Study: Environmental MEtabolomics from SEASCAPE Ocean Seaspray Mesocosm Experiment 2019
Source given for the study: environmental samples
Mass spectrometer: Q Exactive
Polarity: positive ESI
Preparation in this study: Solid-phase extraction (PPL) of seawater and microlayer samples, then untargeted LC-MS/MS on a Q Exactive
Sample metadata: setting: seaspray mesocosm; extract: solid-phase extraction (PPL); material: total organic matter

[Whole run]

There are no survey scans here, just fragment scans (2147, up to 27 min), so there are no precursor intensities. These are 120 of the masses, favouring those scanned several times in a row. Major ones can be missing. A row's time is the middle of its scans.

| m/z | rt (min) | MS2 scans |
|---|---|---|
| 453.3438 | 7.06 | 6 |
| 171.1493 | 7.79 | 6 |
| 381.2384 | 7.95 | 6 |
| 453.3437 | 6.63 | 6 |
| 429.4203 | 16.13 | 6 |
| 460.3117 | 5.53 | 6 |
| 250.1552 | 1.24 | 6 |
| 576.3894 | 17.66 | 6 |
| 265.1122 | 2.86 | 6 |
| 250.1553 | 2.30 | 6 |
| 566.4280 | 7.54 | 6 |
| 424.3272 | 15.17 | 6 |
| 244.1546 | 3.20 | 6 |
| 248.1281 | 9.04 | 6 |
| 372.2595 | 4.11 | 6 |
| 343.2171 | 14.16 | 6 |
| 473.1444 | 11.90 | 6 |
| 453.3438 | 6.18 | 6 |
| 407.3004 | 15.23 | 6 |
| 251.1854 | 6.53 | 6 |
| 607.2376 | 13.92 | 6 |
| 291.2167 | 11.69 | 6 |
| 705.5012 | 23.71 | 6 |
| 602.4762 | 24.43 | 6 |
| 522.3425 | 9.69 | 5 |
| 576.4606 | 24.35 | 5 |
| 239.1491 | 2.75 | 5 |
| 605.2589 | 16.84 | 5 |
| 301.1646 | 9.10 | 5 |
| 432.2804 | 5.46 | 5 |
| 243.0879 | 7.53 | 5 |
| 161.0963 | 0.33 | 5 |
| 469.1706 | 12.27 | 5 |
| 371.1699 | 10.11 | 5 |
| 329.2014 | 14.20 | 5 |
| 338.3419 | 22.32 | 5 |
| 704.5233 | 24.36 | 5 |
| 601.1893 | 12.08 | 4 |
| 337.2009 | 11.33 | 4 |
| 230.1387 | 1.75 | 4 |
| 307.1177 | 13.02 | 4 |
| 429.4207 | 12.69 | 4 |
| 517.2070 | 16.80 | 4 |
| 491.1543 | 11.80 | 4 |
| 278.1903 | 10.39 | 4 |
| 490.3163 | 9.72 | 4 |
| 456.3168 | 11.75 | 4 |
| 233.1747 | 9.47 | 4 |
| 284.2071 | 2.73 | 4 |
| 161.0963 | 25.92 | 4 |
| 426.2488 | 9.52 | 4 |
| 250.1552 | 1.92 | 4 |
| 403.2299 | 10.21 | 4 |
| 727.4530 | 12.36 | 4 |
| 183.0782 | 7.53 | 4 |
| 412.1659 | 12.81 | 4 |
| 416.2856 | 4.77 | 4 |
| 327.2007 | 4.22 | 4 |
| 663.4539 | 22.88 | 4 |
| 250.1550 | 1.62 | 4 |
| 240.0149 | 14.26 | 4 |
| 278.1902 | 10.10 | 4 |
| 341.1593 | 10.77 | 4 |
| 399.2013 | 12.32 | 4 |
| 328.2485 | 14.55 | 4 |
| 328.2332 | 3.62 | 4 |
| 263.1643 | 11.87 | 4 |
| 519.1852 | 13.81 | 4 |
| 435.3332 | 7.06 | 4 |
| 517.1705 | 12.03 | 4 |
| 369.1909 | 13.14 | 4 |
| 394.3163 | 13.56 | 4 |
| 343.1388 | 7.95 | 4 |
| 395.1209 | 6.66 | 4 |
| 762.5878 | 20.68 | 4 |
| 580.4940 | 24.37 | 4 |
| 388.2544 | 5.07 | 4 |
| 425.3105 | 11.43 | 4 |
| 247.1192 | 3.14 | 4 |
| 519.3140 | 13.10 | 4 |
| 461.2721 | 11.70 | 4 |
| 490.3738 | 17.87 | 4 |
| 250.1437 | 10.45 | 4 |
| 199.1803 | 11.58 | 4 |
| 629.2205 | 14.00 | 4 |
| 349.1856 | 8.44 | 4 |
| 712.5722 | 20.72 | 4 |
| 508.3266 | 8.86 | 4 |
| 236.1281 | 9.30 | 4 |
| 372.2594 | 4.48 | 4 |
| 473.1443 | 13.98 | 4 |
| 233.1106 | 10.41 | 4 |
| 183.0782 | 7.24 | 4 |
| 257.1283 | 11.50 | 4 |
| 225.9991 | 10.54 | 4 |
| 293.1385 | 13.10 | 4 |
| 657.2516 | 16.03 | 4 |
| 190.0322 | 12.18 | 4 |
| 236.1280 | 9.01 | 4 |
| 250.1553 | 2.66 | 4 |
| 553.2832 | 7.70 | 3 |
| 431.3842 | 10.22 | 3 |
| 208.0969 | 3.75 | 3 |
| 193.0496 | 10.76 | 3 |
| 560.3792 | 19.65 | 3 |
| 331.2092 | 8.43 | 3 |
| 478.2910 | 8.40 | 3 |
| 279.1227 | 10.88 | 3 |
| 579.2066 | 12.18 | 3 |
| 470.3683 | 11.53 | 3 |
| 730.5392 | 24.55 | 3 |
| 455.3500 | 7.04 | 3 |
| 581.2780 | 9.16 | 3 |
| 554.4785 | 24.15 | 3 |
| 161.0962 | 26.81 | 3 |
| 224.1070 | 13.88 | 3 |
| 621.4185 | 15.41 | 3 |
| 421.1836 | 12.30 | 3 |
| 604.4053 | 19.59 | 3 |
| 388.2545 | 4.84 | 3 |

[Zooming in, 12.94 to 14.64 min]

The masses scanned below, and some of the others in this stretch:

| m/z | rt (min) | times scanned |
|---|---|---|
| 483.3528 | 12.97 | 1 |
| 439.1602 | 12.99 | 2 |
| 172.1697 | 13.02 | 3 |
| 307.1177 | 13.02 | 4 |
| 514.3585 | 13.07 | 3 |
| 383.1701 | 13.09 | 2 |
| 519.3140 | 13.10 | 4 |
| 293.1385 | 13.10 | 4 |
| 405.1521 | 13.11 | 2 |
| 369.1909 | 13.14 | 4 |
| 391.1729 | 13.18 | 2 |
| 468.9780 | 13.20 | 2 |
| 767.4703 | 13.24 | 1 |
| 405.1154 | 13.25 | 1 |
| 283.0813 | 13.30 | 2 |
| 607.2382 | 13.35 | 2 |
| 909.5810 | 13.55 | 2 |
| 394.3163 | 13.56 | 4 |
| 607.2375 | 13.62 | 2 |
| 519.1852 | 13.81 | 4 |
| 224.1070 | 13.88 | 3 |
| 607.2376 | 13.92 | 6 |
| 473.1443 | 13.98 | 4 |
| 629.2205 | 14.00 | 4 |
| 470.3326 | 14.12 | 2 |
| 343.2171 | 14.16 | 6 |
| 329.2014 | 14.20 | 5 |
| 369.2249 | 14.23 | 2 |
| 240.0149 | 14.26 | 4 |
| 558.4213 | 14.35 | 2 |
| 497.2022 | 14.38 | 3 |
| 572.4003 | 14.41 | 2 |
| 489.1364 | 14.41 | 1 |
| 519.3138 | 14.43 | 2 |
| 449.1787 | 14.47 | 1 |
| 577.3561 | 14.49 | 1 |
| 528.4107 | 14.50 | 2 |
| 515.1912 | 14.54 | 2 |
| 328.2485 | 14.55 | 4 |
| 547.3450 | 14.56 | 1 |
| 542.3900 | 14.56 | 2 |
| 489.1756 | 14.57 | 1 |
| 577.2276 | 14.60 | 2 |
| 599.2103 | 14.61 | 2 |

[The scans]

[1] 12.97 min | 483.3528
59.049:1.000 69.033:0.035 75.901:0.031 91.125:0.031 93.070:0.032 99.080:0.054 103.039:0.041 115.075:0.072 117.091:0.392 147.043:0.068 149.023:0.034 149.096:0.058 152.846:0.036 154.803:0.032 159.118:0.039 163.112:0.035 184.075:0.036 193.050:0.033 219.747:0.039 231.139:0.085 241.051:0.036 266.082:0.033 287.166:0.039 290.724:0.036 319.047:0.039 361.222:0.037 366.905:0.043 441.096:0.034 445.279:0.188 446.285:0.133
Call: Likely PPG (8), CC(O)COC(C)COC(C)COC(C)COC(C)COC(C)COC(C)COC(C)CO (C24H50O9, [M+H]+). Class: Organooxygen compounds. A better scan would help confirm this.
Peak assignments:
59.049 = C3H7O+
99.080 = C6H11O+
103.039 = C4H7O3+
115.075 = C6H11O2+
117.091 = C6H13O2+
147.043 = C9H7O2+
149.096 = C10H13O+
231.139 = C15H19O2+
Ranked candidates for C24H50O9 [M+H]+:
PPG (8), CC(O)COC(C)COC(C)COC(C)COC(C)COC(C)COC(C)COC(C)CO 0.75
CC(O)COC(C)COC(C)COC(C)COCC(C)OCC(C)OCC(C)OCC(C)O 0.03
not listed 0.22

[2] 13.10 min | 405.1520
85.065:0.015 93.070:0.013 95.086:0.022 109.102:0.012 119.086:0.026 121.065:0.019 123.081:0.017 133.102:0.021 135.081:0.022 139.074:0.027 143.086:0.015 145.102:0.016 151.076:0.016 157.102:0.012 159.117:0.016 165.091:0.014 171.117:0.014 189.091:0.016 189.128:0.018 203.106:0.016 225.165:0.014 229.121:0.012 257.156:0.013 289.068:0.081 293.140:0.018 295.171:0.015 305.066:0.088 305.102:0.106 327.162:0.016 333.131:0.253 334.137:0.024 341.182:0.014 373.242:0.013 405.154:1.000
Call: Fragments with one fitting formula: 171.117 C13H15+, 165.091 C10H13O2+, 159.117 C12H15+, 133.102 C10H13+, 123.081 C8H11O+, 121.065 C8H9O+, 95.086 C7H11+, 93.070 C7H9+.

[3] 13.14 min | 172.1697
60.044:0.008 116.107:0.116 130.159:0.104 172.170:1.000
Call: Likely N,N-Dibutylacetamide, CCCCN(CCCC)C(C)=O (C10H21NO, [M+H]+).
Peak assignments:
60.044 = C2H6NO+
116.107 = C6H14NO+ (piece *N(CCCC)C(C)=O)
130.159 = C8H20N+ (loss of C2H2O)
172.170 = C10H22NO+ precursor
Ranked candidates for C10H21NO [M+H]+:
N,N-Dibutylacetamide, CCCCN(CCCC)C(C)=O 0.71
not listed 0.29

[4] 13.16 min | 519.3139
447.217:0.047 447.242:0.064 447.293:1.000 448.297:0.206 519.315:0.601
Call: C24H48NaO10+; most likely C24H48O10 as [M+Na]+. No structure assigned. Class: Carboxylic acids and derivatives.
Ranked candidates for C24H48O10 [M+Na]+:
CC(O)COC(C)COC(C)COC(C)COC(C)COC(C)COC(C)COCCC(=O)O 0.22
CC(O)COC(C)COC(C)COC(C)COC(C)COC(C)COC(C)COC(C)C(=O)O (in silico) 0.04
CCCCCCCOCCOCCOCCOCCOCCOCCOCCOCCC(=O)O 0.03
CC(CO)OCC(C)OCC(C)OCC(C)OCC(C)OCC(C)OCC(C)OCCC(=O)O (in silico) 0.03
not listed 0.68

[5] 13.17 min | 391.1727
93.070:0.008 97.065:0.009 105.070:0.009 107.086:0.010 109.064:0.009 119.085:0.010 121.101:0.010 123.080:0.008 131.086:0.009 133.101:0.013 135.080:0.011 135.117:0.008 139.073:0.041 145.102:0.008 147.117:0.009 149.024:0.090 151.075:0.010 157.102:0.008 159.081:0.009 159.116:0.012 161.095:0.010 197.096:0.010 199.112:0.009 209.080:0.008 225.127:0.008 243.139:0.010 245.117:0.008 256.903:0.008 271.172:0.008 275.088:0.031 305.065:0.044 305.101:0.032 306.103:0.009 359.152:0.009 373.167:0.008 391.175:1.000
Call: Fragments with one fitting formula: 159.116 C12H15+, 157.102 C12H13+, 147.117 C11H15+, 135.117 C10H15+, 135.080 C9H11O+, 133.101 C10H13+, 131.086 C10H11+, 123.080 C8H11O+, 121.101 C9H13+, 119.085 C9H11+, 109.064 C7H9O+, 107.086 C8H11+, 105.070 C8H9+, 97.065 C6H9O+, 93.070 C7H9+.

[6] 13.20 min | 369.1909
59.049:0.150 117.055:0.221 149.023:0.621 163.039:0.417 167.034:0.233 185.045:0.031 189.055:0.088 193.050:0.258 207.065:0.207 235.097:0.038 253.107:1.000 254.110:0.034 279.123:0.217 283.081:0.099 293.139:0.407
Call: C19H29O7+; most likely C19H28O7 as [M+H]+. No structure assigned.
Peak assignments:
59.049 = C3H7O+
117.055 = C5H9O3+
149.023 = C8H5O3+
163.039 = C9H7O3+
167.034 = C8H7O4+
189.055 = C11H9O3+
193.050 = C10H9O4+
207.065 = C11H11O4+
253.107 = C13H17O5+
279.123 = C15H19O5+ (loss of C4H10O2)
283.081 = C13H15O7+ (loss of C6H14)
293.139 = C16H21O5+ (loss of C3H8O2)

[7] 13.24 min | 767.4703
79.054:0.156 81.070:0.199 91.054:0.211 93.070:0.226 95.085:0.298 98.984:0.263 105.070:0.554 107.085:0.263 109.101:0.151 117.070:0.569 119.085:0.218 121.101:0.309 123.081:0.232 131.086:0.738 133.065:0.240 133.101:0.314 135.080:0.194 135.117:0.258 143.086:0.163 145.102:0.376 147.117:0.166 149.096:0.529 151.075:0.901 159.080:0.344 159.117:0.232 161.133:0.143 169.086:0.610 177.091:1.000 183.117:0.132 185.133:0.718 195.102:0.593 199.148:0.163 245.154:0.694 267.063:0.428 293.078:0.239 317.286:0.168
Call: Fragments with one fitting formula: 161.133 C12H17+, 159.117 C12H15+, 151.075 C9H11O2+, 149.096 C10H13O+, 147.117 C11H15+, 145.102 C11H13+, 143.086 C11H11+, 135.117 C10H15+, 135.080 C9H11O+, 133.101 C10H13+, 131.086 C10H11+, 123.081 C8H11O+, 121.101 C9H13+, 119.085 C9H11+, 117.070 C9H9+, 109.101 C8H13+, 107.085 C8H11+, 105.070 C8H9+, 95.085 C7H11+, 93.070 C7H9+, 91.054 C7H7+, 81.070 C6H9+, 79.054 C6H7+.

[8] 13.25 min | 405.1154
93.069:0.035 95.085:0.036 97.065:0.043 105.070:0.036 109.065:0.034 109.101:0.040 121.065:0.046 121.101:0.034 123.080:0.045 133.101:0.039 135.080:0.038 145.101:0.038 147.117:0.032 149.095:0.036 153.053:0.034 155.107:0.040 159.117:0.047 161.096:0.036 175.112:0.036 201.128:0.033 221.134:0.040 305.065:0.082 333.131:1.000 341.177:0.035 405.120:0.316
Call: Best ion formula, uncertain: C18H22NaO9+. A better scan would help confirm this.
Peak assignments:
97.065 = C6H9O+
109.101 = C8H13+
121.065 = C8H9O+
123.080 = C8H11O+
159.117 = C12H15+
305.065 = C15H13O7+
333.131 = C16H22NaO6+ (loss of C2O3)
405.120 = C18H22NaO9+ precursor

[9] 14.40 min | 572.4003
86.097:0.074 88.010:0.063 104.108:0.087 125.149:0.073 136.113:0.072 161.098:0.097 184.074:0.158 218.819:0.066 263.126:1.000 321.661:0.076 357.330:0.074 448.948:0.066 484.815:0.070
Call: The ion is C27H58NO11+. A better scan would help confirm this.

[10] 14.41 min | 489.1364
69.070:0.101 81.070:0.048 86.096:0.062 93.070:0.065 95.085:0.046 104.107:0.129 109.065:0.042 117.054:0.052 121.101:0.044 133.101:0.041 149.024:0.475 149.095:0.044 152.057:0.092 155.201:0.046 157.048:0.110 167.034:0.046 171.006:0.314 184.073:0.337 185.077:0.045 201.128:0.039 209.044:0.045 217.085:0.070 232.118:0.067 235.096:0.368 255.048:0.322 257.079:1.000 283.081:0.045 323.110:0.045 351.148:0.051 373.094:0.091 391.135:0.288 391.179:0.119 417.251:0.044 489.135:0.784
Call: Fragments with one fitting formula: 117.054 C5H9O3+, 104.107 C5H14NO+, 93.070 C7H9+, 86.096 C5H12N+, 69.070 C5H9+.

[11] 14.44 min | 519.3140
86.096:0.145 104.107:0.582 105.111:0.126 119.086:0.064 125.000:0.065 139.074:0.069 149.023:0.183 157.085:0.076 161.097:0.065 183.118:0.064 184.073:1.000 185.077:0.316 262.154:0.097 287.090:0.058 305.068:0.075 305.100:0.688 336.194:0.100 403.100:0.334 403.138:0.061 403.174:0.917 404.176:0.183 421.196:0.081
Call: Fragments with one fitting formula: 104.107 C5H14NO+, 86.096 C5H12N+.

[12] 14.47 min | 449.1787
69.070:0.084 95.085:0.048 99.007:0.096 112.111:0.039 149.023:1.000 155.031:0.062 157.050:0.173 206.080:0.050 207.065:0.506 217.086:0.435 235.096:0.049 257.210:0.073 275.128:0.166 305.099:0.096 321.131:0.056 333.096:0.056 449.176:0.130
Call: C21H30NaO9+; most likely C21H30O9 as [M+Na]+. No structure assigned. This ion alone may not settle the call.
Peak assignments:
69.070 = C5H9+
95.085 = C7H11+
99.007 = C4H3O3+
149.023 = C8H5O3+
155.031 = C5H8NaO4+
157.050 = C7H9O4+
207.065 = C11H11O4+
217.086 = C13H13O3+
235.096 = C13H15O4+
275.128 = C16H19O4+
305.099 = C14H18NaO6+
321.131 = C15H22NaO6+
449.176 = C21H30NaO9+ precursor

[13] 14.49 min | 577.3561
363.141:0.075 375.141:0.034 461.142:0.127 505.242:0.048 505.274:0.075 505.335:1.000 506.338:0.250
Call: C27H54NaO11+; most likely C27H54O11 as [M+Na]+. No structure assigned. A better scan would help confirm this.
Peak assignments:
505.335 = C24H50NaO9+ (loss of C3H4O2)
Ranked candidates for C27H54O11 [M+Na]+:
CC(O)COC(C)COC(C)COC(C)COC(C)COC(C)COC(C)COC(C)COCCC(=O)O 0.23
CCCCCCCCOCCOCCOCCOCCOCCOCCOCCOCCOCCC(=O)O 0.22
not listed 0.55

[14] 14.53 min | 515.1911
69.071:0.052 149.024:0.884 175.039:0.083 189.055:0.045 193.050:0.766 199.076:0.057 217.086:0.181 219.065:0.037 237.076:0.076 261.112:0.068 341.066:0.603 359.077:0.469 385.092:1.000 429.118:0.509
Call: Best ion formula, uncertain: C27H31O10+.
Peak assignments:
69.071 = C5H9+
149.024 = C8H5O3+
175.039 = C10H7O3+
189.055 = C11H9O3+
193.050 = C10H9O4+
199.076 = C13H11O2+
217.086 = C13H13O3+
237.076 = C12H13O5+
261.112 = C15H17O4+
341.066 = C18H13O7+
359.077 = C18H15O8+
385.092 = C20H17O8+
429.118 = C22H21O9+ (loss of C5H10O)

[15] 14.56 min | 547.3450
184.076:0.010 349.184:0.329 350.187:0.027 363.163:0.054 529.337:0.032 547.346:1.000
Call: C26H52NaO10+; most likely C26H52O10 as [M+Na]+. No structure assigned.
Peak assignments:
349.184 = C14H30NaO8+
363.163 = C14H28NaO9+
547.346 = C26H52NaO10+ precursor

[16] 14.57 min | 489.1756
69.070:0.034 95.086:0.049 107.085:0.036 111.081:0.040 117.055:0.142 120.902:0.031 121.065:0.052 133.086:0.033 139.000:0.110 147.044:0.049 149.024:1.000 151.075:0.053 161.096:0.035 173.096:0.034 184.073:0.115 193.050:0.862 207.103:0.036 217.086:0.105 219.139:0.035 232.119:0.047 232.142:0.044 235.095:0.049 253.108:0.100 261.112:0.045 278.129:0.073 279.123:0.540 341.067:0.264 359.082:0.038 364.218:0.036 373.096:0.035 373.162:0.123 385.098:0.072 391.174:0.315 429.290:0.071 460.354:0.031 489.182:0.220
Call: Best ion formula, uncertain: C25H29O10+.
Peak assignments:
95.086 = C7H11+
111.081 = C7H11O+
117.055 = C5H9O3+
121.065 = C8H9O+
147.044 = C9H7O2+
149.024 = C8H5O3+
151.075 = C9H11O2+
193.050 = C10H9O4+
217.086 = C13H13O3+
235.095 = C13H15O4+
253.108 = C13H17O5+
261.112 = C15H17O4+
279.123 = C15H19O5+
391.174 = C21H27O7+ (loss of C4H2O3)

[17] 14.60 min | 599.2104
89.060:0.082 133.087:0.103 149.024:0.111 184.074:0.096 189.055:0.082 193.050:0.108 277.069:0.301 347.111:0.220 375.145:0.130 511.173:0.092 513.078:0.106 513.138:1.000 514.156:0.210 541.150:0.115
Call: Best ion formula, uncertain: C29H36NaO12+. A better scan would help confirm this.
Peak assignments:
89.060 = C4H9O2+
149.024 = C8H5O3+
189.055 = C11H9O3+
193.050 = C10H9O4+
277.069 = C12H14NaO6+
347.111 = C16H20NaO7+

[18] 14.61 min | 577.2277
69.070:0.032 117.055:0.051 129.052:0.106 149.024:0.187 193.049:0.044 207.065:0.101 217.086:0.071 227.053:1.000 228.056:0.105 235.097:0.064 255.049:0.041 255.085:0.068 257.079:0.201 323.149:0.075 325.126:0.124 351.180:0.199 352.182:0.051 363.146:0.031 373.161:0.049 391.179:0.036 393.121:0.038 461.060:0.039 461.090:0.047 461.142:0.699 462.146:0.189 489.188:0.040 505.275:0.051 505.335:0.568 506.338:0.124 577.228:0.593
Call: C27H38NaO12+; most likely C27H38O12 as [M+Na]+. No structure assigned. A better scan would help confirm this.
Peak assignments:
117.055 = C5H9O3+
129.052 = C4H10NaO3+
149.024 = C8H5O3+
193.049 = C10H9O4+
207.065 = C11H11O4+
217.086 = C13H13O3+
227.053 = C8H12NaO6+
235.097 = C13H15O4+
255.085 = C10H16NaO6+
257.079 = C13H14NaO4+
323.149 = C17H23O6+
325.126 = C14H22NaO7+
351.180 = C19H27O6+
373.161 = C19H26NaO6+
461.142 = C21H26NaO10+
577.228 = C27H38NaO12+ precursor

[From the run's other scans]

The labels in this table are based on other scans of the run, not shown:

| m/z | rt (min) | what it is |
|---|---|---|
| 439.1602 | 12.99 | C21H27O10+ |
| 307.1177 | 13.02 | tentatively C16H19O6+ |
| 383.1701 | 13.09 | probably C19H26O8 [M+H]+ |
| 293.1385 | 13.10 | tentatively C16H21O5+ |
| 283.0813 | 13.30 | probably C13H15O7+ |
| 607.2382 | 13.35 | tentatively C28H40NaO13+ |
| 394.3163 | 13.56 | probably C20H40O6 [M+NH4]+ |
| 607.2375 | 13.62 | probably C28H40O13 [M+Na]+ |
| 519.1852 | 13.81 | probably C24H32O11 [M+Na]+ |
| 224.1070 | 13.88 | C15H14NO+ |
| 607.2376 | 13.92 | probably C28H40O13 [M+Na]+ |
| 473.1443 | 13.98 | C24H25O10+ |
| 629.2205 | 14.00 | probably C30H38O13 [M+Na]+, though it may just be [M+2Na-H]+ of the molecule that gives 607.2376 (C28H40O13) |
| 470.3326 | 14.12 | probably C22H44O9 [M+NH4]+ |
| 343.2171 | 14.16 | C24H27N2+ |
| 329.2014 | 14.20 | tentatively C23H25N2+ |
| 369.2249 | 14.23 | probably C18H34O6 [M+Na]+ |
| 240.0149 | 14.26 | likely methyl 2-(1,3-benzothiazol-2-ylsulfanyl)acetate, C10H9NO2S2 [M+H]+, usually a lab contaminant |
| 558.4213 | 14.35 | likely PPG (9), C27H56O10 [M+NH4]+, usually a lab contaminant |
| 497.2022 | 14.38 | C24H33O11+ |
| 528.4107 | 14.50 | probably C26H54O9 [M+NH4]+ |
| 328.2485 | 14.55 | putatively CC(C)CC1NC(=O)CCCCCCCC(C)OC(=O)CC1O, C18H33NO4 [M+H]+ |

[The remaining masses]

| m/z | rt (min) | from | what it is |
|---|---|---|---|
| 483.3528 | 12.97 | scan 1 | likely PPG (8), C24H50O9 [M+H]+, usually a lab contaminant |
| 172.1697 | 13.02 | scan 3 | likely N,N-Dibutylacetamide, C10H21NO [M+H]+, usually a lab contaminant |
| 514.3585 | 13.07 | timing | probably [M+NH4]+ of the molecule that gives 519.3140 (C24H48O10) |
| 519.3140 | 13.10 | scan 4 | probably C24H48O10 [M+Na]+ |
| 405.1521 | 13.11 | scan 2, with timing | probably [M+Na]+ of the molecule that gives 383.1701 (C19H26O8) |
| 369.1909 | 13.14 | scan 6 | probably C19H28O7 [M+H]+ |
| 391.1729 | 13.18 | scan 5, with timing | probably [M+Na]+ of the molecule that gives 369.1909 (C19H28O7) |
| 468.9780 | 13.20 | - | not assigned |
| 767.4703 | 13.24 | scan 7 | not assigned |
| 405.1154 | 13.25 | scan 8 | tentatively C18H22NaO9+ |
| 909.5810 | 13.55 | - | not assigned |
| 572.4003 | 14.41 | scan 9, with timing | probably [M+NH4]+ of the molecule that gives 577.3561 (C27H54O11) |
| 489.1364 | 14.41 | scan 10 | not assigned |
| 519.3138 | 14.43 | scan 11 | not assigned |
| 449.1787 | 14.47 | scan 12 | probably C21H30O9 [M+Na]+ |
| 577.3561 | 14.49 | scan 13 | probably C27H54O11 [M+Na]+ |
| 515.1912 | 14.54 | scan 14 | tentatively C27H31O10+ |
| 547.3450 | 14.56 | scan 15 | probably C26H52O10 [M+Na]+ |
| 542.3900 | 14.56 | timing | probably [M+NH4]+ of the molecule that gives 547.3450 (C26H52O10) |
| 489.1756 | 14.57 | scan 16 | tentatively C25H29O10+ |
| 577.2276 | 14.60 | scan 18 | probably C27H38O12 [M+Na]+ |
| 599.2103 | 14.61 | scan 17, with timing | tentatively C29H36NaO12+, though it may just be [M+2Na-H]+ of the molecule that gives 577.2276 (C27H38O12) |

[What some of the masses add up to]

- At 13.09 min, 2 masses probably come from one molecule, C19H26O8: 383.1701 [M+H]+ and 405.1521 [M+Na]+.
- At 13.10 min, 2 masses probably come from one molecule, C24H48O10: 519.3140 [M+Na]+ and 514.3585 [M+NH4]+.
- At 13.14 min, 2 masses probably come from one molecule, C19H28O7: 369.1909 [M+H]+ and 391.1729 [M+Na]+.
- At 14.49 min, 2 masses probably come from one molecule, C27H54O11: 577.3561 [M+Na]+ and 572.4003 [M+NH4]+.
- At 14.56 min, 2 masses probably come from one molecule, C26H52O10: 547.3450 [M+Na]+ and 542.3900 [M+NH4]+.